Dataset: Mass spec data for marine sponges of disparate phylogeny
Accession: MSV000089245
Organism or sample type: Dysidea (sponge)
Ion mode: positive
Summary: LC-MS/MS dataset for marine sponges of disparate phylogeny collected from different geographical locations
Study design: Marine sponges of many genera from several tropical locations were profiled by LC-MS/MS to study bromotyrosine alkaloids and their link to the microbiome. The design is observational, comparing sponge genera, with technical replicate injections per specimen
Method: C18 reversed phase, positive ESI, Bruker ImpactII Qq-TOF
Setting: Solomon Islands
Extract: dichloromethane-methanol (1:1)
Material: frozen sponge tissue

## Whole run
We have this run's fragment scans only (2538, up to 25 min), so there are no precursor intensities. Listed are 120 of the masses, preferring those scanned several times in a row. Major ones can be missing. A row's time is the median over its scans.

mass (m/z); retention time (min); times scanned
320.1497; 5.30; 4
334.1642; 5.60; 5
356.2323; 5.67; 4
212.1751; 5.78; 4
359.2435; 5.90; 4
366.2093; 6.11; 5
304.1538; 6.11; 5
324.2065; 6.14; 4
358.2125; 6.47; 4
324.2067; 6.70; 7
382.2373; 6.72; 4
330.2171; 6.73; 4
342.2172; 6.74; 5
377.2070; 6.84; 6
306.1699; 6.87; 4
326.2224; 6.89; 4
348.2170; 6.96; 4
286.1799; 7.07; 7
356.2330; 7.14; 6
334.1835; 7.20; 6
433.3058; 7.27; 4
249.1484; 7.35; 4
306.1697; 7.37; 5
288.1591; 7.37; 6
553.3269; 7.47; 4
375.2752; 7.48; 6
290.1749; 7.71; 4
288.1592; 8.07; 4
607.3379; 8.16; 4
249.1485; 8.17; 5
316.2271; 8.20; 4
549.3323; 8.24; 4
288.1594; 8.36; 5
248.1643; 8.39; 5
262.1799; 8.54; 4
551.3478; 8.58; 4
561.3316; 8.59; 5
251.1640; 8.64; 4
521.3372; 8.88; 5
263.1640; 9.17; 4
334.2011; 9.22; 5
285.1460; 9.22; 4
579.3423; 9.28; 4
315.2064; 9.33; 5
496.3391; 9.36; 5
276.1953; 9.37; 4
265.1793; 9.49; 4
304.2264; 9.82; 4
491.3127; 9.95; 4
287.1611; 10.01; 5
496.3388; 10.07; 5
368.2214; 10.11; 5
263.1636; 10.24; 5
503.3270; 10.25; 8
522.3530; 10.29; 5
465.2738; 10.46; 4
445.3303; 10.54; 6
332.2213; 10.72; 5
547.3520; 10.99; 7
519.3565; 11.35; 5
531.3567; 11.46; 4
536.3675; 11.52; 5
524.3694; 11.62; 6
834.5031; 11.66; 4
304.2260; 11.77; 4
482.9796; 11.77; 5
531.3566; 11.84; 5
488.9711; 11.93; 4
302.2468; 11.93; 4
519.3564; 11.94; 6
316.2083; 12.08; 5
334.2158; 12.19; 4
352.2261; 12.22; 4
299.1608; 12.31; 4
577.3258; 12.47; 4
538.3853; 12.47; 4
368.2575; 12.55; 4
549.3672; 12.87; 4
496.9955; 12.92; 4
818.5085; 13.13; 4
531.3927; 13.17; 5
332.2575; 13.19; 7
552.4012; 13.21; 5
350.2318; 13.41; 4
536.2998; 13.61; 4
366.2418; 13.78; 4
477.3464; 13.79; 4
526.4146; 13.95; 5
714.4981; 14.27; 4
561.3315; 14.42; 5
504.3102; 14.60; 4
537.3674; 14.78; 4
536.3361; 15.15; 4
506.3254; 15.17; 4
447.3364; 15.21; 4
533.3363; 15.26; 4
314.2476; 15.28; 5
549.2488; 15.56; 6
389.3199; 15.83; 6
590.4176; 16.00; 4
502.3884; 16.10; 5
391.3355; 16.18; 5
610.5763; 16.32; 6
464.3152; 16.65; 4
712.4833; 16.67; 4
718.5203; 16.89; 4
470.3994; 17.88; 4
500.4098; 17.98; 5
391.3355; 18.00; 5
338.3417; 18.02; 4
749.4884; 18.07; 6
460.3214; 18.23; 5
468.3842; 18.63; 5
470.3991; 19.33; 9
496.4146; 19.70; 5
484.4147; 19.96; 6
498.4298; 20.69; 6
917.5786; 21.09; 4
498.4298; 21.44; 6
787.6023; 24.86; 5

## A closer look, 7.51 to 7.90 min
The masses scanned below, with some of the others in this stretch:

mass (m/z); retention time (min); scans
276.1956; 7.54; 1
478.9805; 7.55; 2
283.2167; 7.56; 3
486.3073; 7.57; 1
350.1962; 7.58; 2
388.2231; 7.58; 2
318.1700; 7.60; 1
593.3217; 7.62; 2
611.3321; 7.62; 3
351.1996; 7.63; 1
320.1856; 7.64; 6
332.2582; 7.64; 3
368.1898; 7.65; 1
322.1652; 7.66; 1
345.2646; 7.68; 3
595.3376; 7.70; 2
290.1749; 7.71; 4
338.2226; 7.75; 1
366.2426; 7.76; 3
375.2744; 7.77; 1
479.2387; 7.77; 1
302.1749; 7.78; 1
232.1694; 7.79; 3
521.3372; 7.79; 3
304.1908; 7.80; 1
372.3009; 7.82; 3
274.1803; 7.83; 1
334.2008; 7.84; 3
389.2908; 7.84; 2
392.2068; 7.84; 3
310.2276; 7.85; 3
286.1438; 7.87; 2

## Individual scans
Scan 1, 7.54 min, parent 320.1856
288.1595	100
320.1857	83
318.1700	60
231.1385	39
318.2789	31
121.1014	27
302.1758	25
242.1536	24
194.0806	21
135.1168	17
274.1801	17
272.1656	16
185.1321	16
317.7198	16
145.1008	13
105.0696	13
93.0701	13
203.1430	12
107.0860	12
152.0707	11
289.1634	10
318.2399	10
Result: Composition C18H26NO4+; not identified further.
Assigned peaks:
93.0701: C7H9+
105.0696: C8H9+
107.0860: C8H11+
145.1008: C11H13+
152.0707: C8H10NO2+
185.1321: C14H17+
194.0806: C10H12NO3+
203.1430: C14H19O+
231.1385: C15H19O2+ (loss of C3H7NO2)
242.1536: C16H20NO+ (loss of C2H6O3)
274.1801: C17H24NO2+ (loss of CH2O2)
288.1595: C17H22NO3+ (loss of CH4O)
302.1758: C18H24NO3+ (loss of H2O)
320.1857: C18H26NO4+ precursor

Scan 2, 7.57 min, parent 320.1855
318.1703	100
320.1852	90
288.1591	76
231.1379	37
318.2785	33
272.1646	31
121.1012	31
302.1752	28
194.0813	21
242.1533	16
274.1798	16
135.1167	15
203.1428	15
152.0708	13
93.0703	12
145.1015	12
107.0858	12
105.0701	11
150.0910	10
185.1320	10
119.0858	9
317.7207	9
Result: Composition C18H26NO4+; not identified further.
Assigned peaks:
93.0703: C7H9+
105.0701: C8H9+
107.0858: C8H11+
119.0858: C9H11+
145.1015: C11H13+
150.0910: C9H12NO+
152.0708: C8H10NO2+
185.1320: C14H17+
194.0813: C10H12NO3+
203.1428: C14H19O+
231.1379: C15H19O2+ (loss of C3H7NO2)
242.1533: C16H20NO+ (loss of C2H6O3)
272.1646: C17H22NO2+ (loss of CH4O2)
274.1798: C17H24NO2+ (loss of CH2O2)
288.1591: C17H22NO3+ (loss of CH4O)
302.1752: C18H24NO3+ (loss of H2O)
320.1852: C18H26NO4+ precursor

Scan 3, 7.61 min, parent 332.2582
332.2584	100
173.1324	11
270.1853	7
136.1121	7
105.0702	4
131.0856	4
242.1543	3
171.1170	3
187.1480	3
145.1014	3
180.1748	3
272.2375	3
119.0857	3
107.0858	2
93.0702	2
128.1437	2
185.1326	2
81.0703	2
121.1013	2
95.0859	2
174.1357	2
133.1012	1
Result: Likely formula C21H33NO2 ([M+H]+, ion C21H34NO2+).
Assigned peaks:
81.0703: C6H9+
93.0702: C7H9+
95.0859: C7H11+
105.0702: C8H9+
107.0858: C8H11+
119.0857: C9H11+
128.1437: C8H18N+
131.0856: C10H11+
133.1012: C10H13+
136.1121: C9H14N+
145.1014: C11H13+
171.1170: C13H15+
173.1324: C13H17+
180.1748: C12H22N+
185.1326: C14H17+
187.1480: C14H19+
270.1853: C18H24NO+
272.2375: C19H30N+ (loss of C2H4O2)
332.2584: C21H34NO2+ precursor

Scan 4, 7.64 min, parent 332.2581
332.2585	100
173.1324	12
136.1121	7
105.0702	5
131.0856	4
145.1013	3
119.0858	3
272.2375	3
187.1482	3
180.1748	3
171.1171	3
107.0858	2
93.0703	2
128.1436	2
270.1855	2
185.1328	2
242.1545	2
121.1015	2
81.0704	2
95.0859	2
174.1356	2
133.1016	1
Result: Likely formula C21H33NO2 ([M+H]+, ion C21H34NO2+).
Assigned peaks:
81.0704: C6H9+
93.0703: C7H9+
95.0859: C7H11+
105.0702: C8H9+
107.0858: C8H11+
119.0858: C9H11+
128.1436: C8H18N+
131.0856: C10H11+
133.1016: C10H13+
136.1121: C9H14N+
145.1013: C11H13+
171.1171: C13H15+
173.1324: C13H17+
180.1748: C12H22N+
185.1328: C14H17+
187.1482: C14H19+
270.1855: C18H24NO+
272.2375: C19H30N+ (loss of C2H4O2)
332.2585: C21H34NO2+ precursor

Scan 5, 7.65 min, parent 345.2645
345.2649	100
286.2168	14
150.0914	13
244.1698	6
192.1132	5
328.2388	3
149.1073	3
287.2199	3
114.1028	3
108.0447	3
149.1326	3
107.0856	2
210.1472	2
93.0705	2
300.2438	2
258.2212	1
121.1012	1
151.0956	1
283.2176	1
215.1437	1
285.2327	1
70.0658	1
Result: Tentative composition C20H33N4O+.
Assigned peaks:
70.0658: C4H8N+
93.0705: C7H9+
107.0856: C8H11+
108.0447: C6H6NO+
114.1028: C5H12N3+
149.1073: C9H13N2+
149.1326: C11H17+
150.0914: C9H12NO+
192.1132: C10H14N3O+
210.1472: C10H18N4O+•
215.1437: C15H19O+
244.1698: C16H22NO+
258.2212: C18H28N+ (loss of C2H5N3O)
283.2176: C19H27N2+ (loss of CH6N2O)
285.2327: C19H29N2+ (loss of CH4N2O)
286.2168: C19H28NO+ (loss of CH5N3)
300.2438: C19H30N3+ (loss of CH3NO)
328.2388: C20H30N3O+ (loss of NH3)
345.2649: C20H33N4O+ precursor

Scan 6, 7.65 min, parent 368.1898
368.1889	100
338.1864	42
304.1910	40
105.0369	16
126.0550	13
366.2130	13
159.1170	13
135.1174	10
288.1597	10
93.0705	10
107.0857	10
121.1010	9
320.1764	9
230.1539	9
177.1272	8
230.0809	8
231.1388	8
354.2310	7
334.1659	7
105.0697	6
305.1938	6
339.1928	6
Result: By mass alone: 159.1170 C12H15+, 126.0550 C6H8NO2+, 107.0857 C8H11+, 105.0697 C8H9+, 93.0705 C7H9+.

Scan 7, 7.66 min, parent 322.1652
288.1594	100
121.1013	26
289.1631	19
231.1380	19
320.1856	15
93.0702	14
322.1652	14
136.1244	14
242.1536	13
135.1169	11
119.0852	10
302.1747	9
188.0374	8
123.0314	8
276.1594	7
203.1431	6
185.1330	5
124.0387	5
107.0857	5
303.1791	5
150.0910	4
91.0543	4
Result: Candidate ion formulas, none certain: C17H24NO5+ 0.66. Top candidate: [M+H]+ of C17H23NO5. Assuming C17H24NO5+: peaks explained: 276.1594 C16H22NO3+, 242.1536 C16H20NO+, 231.1380 C15H19O2+, 203.1431 C14H19O+, 185.1330 C14H17+, 150.0910 C9H12NO+, 124.0387 C6H6NO2+, 119.0852 C9H11+, 107.0857 C8H11+, 93.0702 C7H9+, 91.0543 C7H7+.

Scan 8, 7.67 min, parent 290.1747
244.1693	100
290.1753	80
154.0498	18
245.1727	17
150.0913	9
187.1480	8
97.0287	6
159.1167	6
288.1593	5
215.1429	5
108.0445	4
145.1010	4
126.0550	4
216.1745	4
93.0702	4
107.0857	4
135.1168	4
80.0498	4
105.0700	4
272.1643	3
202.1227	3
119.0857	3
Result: Composition C17H24NO3+; not identified further.
Assigned peaks:
97.0287: C5H5O2+
108.0445: C6H6NO+
126.0550: C6H8NO2+
145.1010: C11H13+
150.0913: C9H12NO+
154.0498: C7H8NO3+
159.1167: C12H15+
187.1480: C14H19+
215.1429: C15H19O+ (loss of C2H5NO2)
216.1745: C15H22N+ (loss of C2H2O3)
244.1693: C16H22NO+ (loss of CH2O2)
290.1753: C17H24NO3+ precursor

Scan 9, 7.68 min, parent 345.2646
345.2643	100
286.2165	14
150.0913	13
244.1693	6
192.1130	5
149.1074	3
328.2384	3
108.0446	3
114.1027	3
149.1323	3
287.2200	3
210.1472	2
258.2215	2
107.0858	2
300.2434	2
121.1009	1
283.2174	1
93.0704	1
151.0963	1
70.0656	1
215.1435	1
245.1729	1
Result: Tentative composition C20H33N4O+.
Assigned peaks:
70.0656: C4H8N+
93.0704: C7H9+
107.0858: C8H11+
108.0446: C6H6NO+
114.1027: C5H12N3+
149.1074: C9H13N2+
149.1323: C11H17+
150.0913: C9H12NO+
192.1130: C10H14N3O+
210.1472: C10H18N4O+•
215.1435: C15H19O+
244.1693: C16H22NO+
258.2215: C18H28N+ (loss of C2H5N3O)
283.2174: C19H27N2+ (loss of CH6N2O)
286.2165: C19H28NO+ (loss of CH5N3)
300.2434: C19H30N3+ (loss of CH3NO)
328.2384: C20H30N3O+ (loss of NH3)
345.2643: C20H33N4O+ precursor

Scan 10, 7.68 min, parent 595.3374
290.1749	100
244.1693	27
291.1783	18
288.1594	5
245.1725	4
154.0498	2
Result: Candidate ion formulas, none certain: C34H47N2O7+ 0.30.

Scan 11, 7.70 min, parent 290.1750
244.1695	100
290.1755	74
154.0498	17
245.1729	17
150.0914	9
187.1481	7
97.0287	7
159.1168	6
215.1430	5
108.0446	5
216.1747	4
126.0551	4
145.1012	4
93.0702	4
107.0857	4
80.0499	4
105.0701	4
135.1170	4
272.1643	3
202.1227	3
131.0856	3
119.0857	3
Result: Composition C17H24NO3+; not identified further.
Assigned peaks:
97.0287: C5H5O2+
108.0446: C6H6NO+
126.0551: C6H8NO2+
145.1012: C11H13+
150.0914: C9H12NO+
154.0498: C7H8NO3+
159.1168: C12H15+
187.1481: C14H19+
215.1430: C15H19O+ (loss of C2H5NO2)
216.1747: C15H22N+ (loss of C2H2O3)
244.1695: C16H22NO+ (loss of CH2O2)
290.1755: C17H24NO3+ precursor

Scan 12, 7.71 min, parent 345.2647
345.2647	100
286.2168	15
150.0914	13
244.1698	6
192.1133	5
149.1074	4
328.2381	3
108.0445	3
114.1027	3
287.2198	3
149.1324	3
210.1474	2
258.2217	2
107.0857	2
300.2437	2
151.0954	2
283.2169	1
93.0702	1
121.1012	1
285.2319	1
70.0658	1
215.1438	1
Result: Tentative composition C20H33N4O+.
Assigned peaks:
70.0658: C4H8N+
93.0702: C7H9+
107.0857: C8H11+
108.0445: C6H6NO+
114.1027: C5H12N3+
149.1074: C9H13N2+
149.1324: C11H17+
150.0914: C9H12NO+
192.1133: C10H14N3O+
210.1474: C10H18N4O+•
244.1698: C16H22NO+
258.2217: C18H28N+ (loss of C2H5N3O)
283.2169: C19H27N2+ (loss of CH6N2O)
285.2319: C19H29N2+ (loss of CH4N2O)
286.2168: C19H28NO+ (loss of CH5N3)
300.2437: C19H30N3+ (loss of CH3NO)
328.2381: C20H30N3O+ (loss of NH3)
345.2647: C20H33N4O+ precursor

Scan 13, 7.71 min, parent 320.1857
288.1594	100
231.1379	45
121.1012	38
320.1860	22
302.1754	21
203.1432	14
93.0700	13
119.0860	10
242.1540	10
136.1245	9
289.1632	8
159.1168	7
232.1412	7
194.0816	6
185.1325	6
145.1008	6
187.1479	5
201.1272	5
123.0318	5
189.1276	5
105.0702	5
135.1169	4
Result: Composition C18H26NO4+; not identified further.
Assigned peaks:
93.0700: C7H9+
105.0702: C8H9+
119.0860: C9H11+
145.1008: C11H13+
159.1168: C12H15+
185.1325: C14H17+
187.1479: C14H19+
189.1276: C13H17O+
194.0816: C10H12NO3+
201.1272: C14H17O+
203.1432: C14H19O+
231.1379: C15H19O2+ (loss of C3H7NO2)
242.1540: C16H20NO+ (loss of C2H6O3)
288.1594: C17H22NO3+ (loss of CH4O)
302.1754: C18H24NO3+ (loss of H2O)
320.1860: C18H26NO4+ precursor

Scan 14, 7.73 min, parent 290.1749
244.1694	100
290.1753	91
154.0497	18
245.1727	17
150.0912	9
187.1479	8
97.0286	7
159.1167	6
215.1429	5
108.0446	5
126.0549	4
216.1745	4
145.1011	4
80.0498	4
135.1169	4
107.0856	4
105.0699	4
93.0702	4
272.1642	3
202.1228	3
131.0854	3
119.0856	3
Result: Composition C17H24NO3+; not identified further.
Assigned peaks:
80.0498: C5H6N+
97.0286: C5H5O2+
108.0446: C6H6NO+
126.0549: C6H8NO2+
145.1011: C11H13+
150.0912: C9H12NO+
154.0497: C7H8NO3+
159.1167: C12H15+
187.1479: C14H19+
215.1429: C15H19O+ (loss of C2H5NO2)
216.1745: C15H22N+ (loss of C2H2O3)
244.1694: C16H22NO+ (loss of CH2O2)
290.1753: C17H24NO3+ precursor

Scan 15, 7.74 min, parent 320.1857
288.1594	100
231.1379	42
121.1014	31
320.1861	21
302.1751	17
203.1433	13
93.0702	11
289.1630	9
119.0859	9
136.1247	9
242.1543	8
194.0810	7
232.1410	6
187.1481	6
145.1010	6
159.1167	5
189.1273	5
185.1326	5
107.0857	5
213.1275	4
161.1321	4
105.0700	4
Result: Composition C18H26NO4+; not identified further.
Assigned peaks:
93.0702: C7H9+
107.0857: C8H11+
119.0859: C9H11+
145.1010: C11H13+
159.1167: C12H15+
161.1321: C12H17+
185.1326: C14H17+
187.1481: C14H19+
189.1273: C13H17O+
194.0810: C10H12NO3+
203.1433: C14H19O+
213.1275: C15H17O+
231.1379: C15H19O2+ (loss of C3H7NO2)
242.1543: C16H20NO+ (loss of C2H6O3)
288.1594: C17H22NO3+ (loss of CH4O)
302.1751: C18H24NO3+ (loss of H2O)
320.1861: C18H26NO4+ precursor

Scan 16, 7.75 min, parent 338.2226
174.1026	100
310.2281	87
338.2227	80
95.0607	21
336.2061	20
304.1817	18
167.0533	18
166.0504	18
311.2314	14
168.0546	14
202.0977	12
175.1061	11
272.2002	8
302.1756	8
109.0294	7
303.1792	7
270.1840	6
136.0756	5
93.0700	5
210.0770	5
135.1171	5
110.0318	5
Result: Tentative composition C21H28N3O+.
Structure candidates for C21H27N3O [M+H]+, most likely first:
CCn1c(=N)n(CC(=O)C23CC4CC(CC(C4)C2)C3)c2ccccc21, p=0.48
not listed, p=0.52
Assigned peaks:
93.0700: C7H9+
95.0607: C5H7N2+
136.0756: C8H10NO+
168.0546: C10H6N3+
174.1026: C10H12N3+
202.0977: C11H12N3O+
270.1840: C18H24NO+ (loss of C3H4N2)
272.2002: C18H26NO+ (loss of C3H2N2)
304.1817: C20H22N3+
310.2281: C20H28N3+ (loss of CO)
338.2227: C21H28N3O+ precursor

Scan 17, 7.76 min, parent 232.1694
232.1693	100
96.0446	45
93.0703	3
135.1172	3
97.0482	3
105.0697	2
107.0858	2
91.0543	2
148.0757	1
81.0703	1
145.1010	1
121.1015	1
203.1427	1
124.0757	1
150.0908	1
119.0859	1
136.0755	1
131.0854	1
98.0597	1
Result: Composition C15H22NO+; not identified further. Possibly formed in the source.
Assigned peaks:
93.0703: C7H9+
96.0446: C5H6NO+
105.0697: C8H9+
107.0858: C8H11+
232.1693: C15H22NO+ precursor

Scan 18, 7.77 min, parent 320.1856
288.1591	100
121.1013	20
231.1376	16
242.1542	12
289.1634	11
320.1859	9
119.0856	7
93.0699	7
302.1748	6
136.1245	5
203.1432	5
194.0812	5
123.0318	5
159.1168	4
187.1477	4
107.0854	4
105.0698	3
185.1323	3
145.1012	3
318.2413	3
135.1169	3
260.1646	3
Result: Composition C18H26NO4+; not identified further.
Assigned peaks:
93.0699: C7H9+
119.0856: C9H11+
194.0812: C10H12NO3+
203.1432: C14H19O+
231.1376: C15H19O2+ (loss of C3H7NO2)
242.1542: C16H20NO+ (loss of C2H6O3)
288.1591: C17H22NO3+ (loss of CH4O)
302.1748: C18H24NO3+ (loss of H2O)
320.1859: C18H26NO4+ precursor

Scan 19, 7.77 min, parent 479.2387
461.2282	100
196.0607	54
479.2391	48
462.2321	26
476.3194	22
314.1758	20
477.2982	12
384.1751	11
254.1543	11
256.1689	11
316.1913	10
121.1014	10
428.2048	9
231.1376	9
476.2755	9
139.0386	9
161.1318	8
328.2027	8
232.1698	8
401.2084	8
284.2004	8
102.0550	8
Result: Candidate ion formulas, none certain: C24H35N2O8+ 0.52. Top candidate: [M+H]+ of C24H34N2O8. Assuming C24H35N2O8+: fragments: 461.2282 C24H33N2O7+, 316.1913 C19H26NO3+, 314.1758 C19H24NO3+, 284.2004 C19H26NO+, 256.1689 C17H22NO+, 254.1543 C17H20NO+, 232.1698 C15H22NO+, 231.1376 C15H19O2+, 196.0607 C9H10NO4+, 161.1318 C12H17+, 139.0386 C7H7O3+, 102.0550 C4H8NO2+. Neutral losses: H2O to 461.2282.

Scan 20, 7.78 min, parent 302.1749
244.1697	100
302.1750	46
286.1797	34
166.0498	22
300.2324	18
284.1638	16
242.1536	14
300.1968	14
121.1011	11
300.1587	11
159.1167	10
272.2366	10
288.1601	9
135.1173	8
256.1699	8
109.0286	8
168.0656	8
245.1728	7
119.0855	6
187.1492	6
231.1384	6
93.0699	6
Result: Composition C18H24NO3+; not identified further.
Assigned peaks:
93.0699: C7H9+
109.0286: C6H5O2+
119.0855: C9H11+
159.1167: C12H15+
166.0498: C8H8NO3+
168.0656: C8H10NO3+
231.1384: C15H19O2+ (loss of C3H5NO)
242.1536: C16H20NO+ (loss of C2H4O2)
244.1697: C16H22NO+ (loss of C2H2O2)
256.1699: C17H22NO+ (loss of CH2O2)
284.1638: C18H22NO2+ (loss of H2O)
288.1601: C17H22NO3+ (loss of CH2)
302.1750: C18H24NO3+ precursor

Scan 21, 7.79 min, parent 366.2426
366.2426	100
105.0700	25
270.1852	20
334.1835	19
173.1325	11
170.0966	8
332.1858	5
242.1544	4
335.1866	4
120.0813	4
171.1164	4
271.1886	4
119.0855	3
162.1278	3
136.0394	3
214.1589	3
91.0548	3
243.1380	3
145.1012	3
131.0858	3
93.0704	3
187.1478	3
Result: Tentative composition C24H32NO2+.
Structure candidates for C24H31NO2 [M+H]+, most likely first:
COC(=O)C1(C)CCC2C3=C1CCC(C)C3(C)CC1c3ccccc3NC21, p=0.14
not listed, p=0.86
Assigned peaks:
91.0548: C7H7+
93.0704: C7H9+
105.0700: C8H9+
119.0855: C9H11+
120.0813: C8H10N+
131.0858: C10H11+
136.0394: C7H6NO2+
145.1012: C11H13+
162.1278: C11H16N+
170.0966: C12H12N+
171.1164: C13H15+
173.1325: C13H17+
187.1478: C14H19+
214.1589: C15H20N+
242.1544: C16H20NO+
243.1380: C16H19O2+
270.1852: C18H24NO+ (loss of C6H8O)
366.2426: C24H32NO2+ precursor

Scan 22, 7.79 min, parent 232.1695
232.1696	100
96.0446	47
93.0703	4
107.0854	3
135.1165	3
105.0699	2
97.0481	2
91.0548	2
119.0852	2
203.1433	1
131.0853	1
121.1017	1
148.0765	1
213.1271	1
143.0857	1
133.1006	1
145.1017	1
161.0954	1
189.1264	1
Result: Composition C15H22NO+; not identified further. Possibly formed in the source.
Assigned peaks:
93.0703: C7H9+
96.0446: C5H6NO+
105.0699: C8H9+
107.0854: C8H11+
232.1696: C15H22NO+ precursor

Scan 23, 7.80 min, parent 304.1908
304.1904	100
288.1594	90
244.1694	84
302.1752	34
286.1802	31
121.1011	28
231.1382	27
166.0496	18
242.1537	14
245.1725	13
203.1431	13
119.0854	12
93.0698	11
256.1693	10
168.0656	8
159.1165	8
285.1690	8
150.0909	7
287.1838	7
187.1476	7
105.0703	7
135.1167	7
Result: Tentative composition C18H26NO3+.
Assigned peaks:
93.0698: C7H9+
105.0703: C8H9+
119.0854: C9H11+
150.0909: C9H12NO+
159.1165: C12H15+
166.0496: C8H8NO3+
168.0656: C8H10NO3+
187.1476: C14H19+
203.1431: C14H19O+
231.1382: C15H19O2+ (loss of C3H7NO)
242.1537: C16H20NO+ (loss of C2H6O2)
244.1694: C16H22NO+ (loss of C2H4O2)
256.1693: C17H22NO+ (loss of CH4O2)
286.1802: C18H24NO2+ (loss of H2O)
288.1594: C17H22NO3+ (loss of CH4)
304.1904: C18H26NO3+ precursor

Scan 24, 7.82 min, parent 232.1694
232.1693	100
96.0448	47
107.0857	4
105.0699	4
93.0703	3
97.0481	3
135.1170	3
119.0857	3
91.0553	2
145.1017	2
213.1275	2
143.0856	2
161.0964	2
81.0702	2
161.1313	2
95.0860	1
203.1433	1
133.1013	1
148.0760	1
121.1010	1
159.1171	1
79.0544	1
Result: Composition C15H22NO+; not identified further. Possibly formed in the source.
Assigned peaks:
93.0703: C7H9+
96.0448: C5H6NO+
105.0699: C8H9+
107.0857: C8H11+
119.0857: C9H11+
232.1693: C15H22NO+ precursor

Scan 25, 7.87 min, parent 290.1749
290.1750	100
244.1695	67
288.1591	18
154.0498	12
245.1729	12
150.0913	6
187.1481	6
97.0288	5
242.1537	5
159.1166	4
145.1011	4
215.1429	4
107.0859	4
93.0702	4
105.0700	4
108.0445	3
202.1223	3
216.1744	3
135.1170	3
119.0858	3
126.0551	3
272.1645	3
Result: Composition C17H24NO3+; not identified further.
Assigned peaks:
93.0702: C7H9+
97.0288: C5H5O2+
105.0700: C8H9+
107.0859: C8H11+
108.0445: C6H6NO+
119.0858: C9H11+
145.1011: C11H13+
150.0913: C9H12NO+
154.0498: C7H8NO3+
159.1166: C12H15+
187.1481: C14H19+
202.1223: C13H16NO+ (loss of C4H8O2)
215.1429: C15H19O+ (loss of C2H5NO2)
216.1744: C15H22N+ (loss of C2H2O3)
242.1537: C16H20NO+ (loss of CH4O2)
244.1695: C16H22NO+ (loss of CH2O2)
290.1750: C17H24NO3+ precursor

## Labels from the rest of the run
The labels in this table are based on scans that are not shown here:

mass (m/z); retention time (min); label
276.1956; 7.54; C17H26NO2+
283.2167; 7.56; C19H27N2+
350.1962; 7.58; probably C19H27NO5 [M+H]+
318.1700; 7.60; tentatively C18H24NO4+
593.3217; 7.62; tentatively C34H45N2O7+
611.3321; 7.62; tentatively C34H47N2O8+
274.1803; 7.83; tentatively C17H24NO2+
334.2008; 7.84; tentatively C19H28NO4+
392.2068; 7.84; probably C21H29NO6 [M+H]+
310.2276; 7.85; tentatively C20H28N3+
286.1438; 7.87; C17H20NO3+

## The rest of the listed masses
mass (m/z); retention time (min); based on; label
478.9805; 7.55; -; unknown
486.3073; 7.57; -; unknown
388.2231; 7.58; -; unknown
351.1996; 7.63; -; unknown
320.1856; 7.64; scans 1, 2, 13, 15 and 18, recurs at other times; C18H26NO4+ (perhaps background, or a peak's tail)
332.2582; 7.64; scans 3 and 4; probably C21H33NO2 [M+H]+
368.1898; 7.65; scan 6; unknown
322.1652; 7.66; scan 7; unknown
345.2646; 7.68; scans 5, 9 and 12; tentatively C20H33N4O+
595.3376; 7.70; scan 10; unknown
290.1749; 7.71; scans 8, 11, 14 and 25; C17H24NO3+
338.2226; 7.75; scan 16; tentatively C21H28N3O+
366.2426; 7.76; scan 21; tentatively C24H32NO2+
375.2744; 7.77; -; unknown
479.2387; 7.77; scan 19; unknown
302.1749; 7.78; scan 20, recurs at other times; C18H24NO3+ (perhaps background, or a peak's tail)
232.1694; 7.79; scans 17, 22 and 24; C15H22NO+
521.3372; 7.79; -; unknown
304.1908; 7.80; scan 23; tentatively C18H26NO3+
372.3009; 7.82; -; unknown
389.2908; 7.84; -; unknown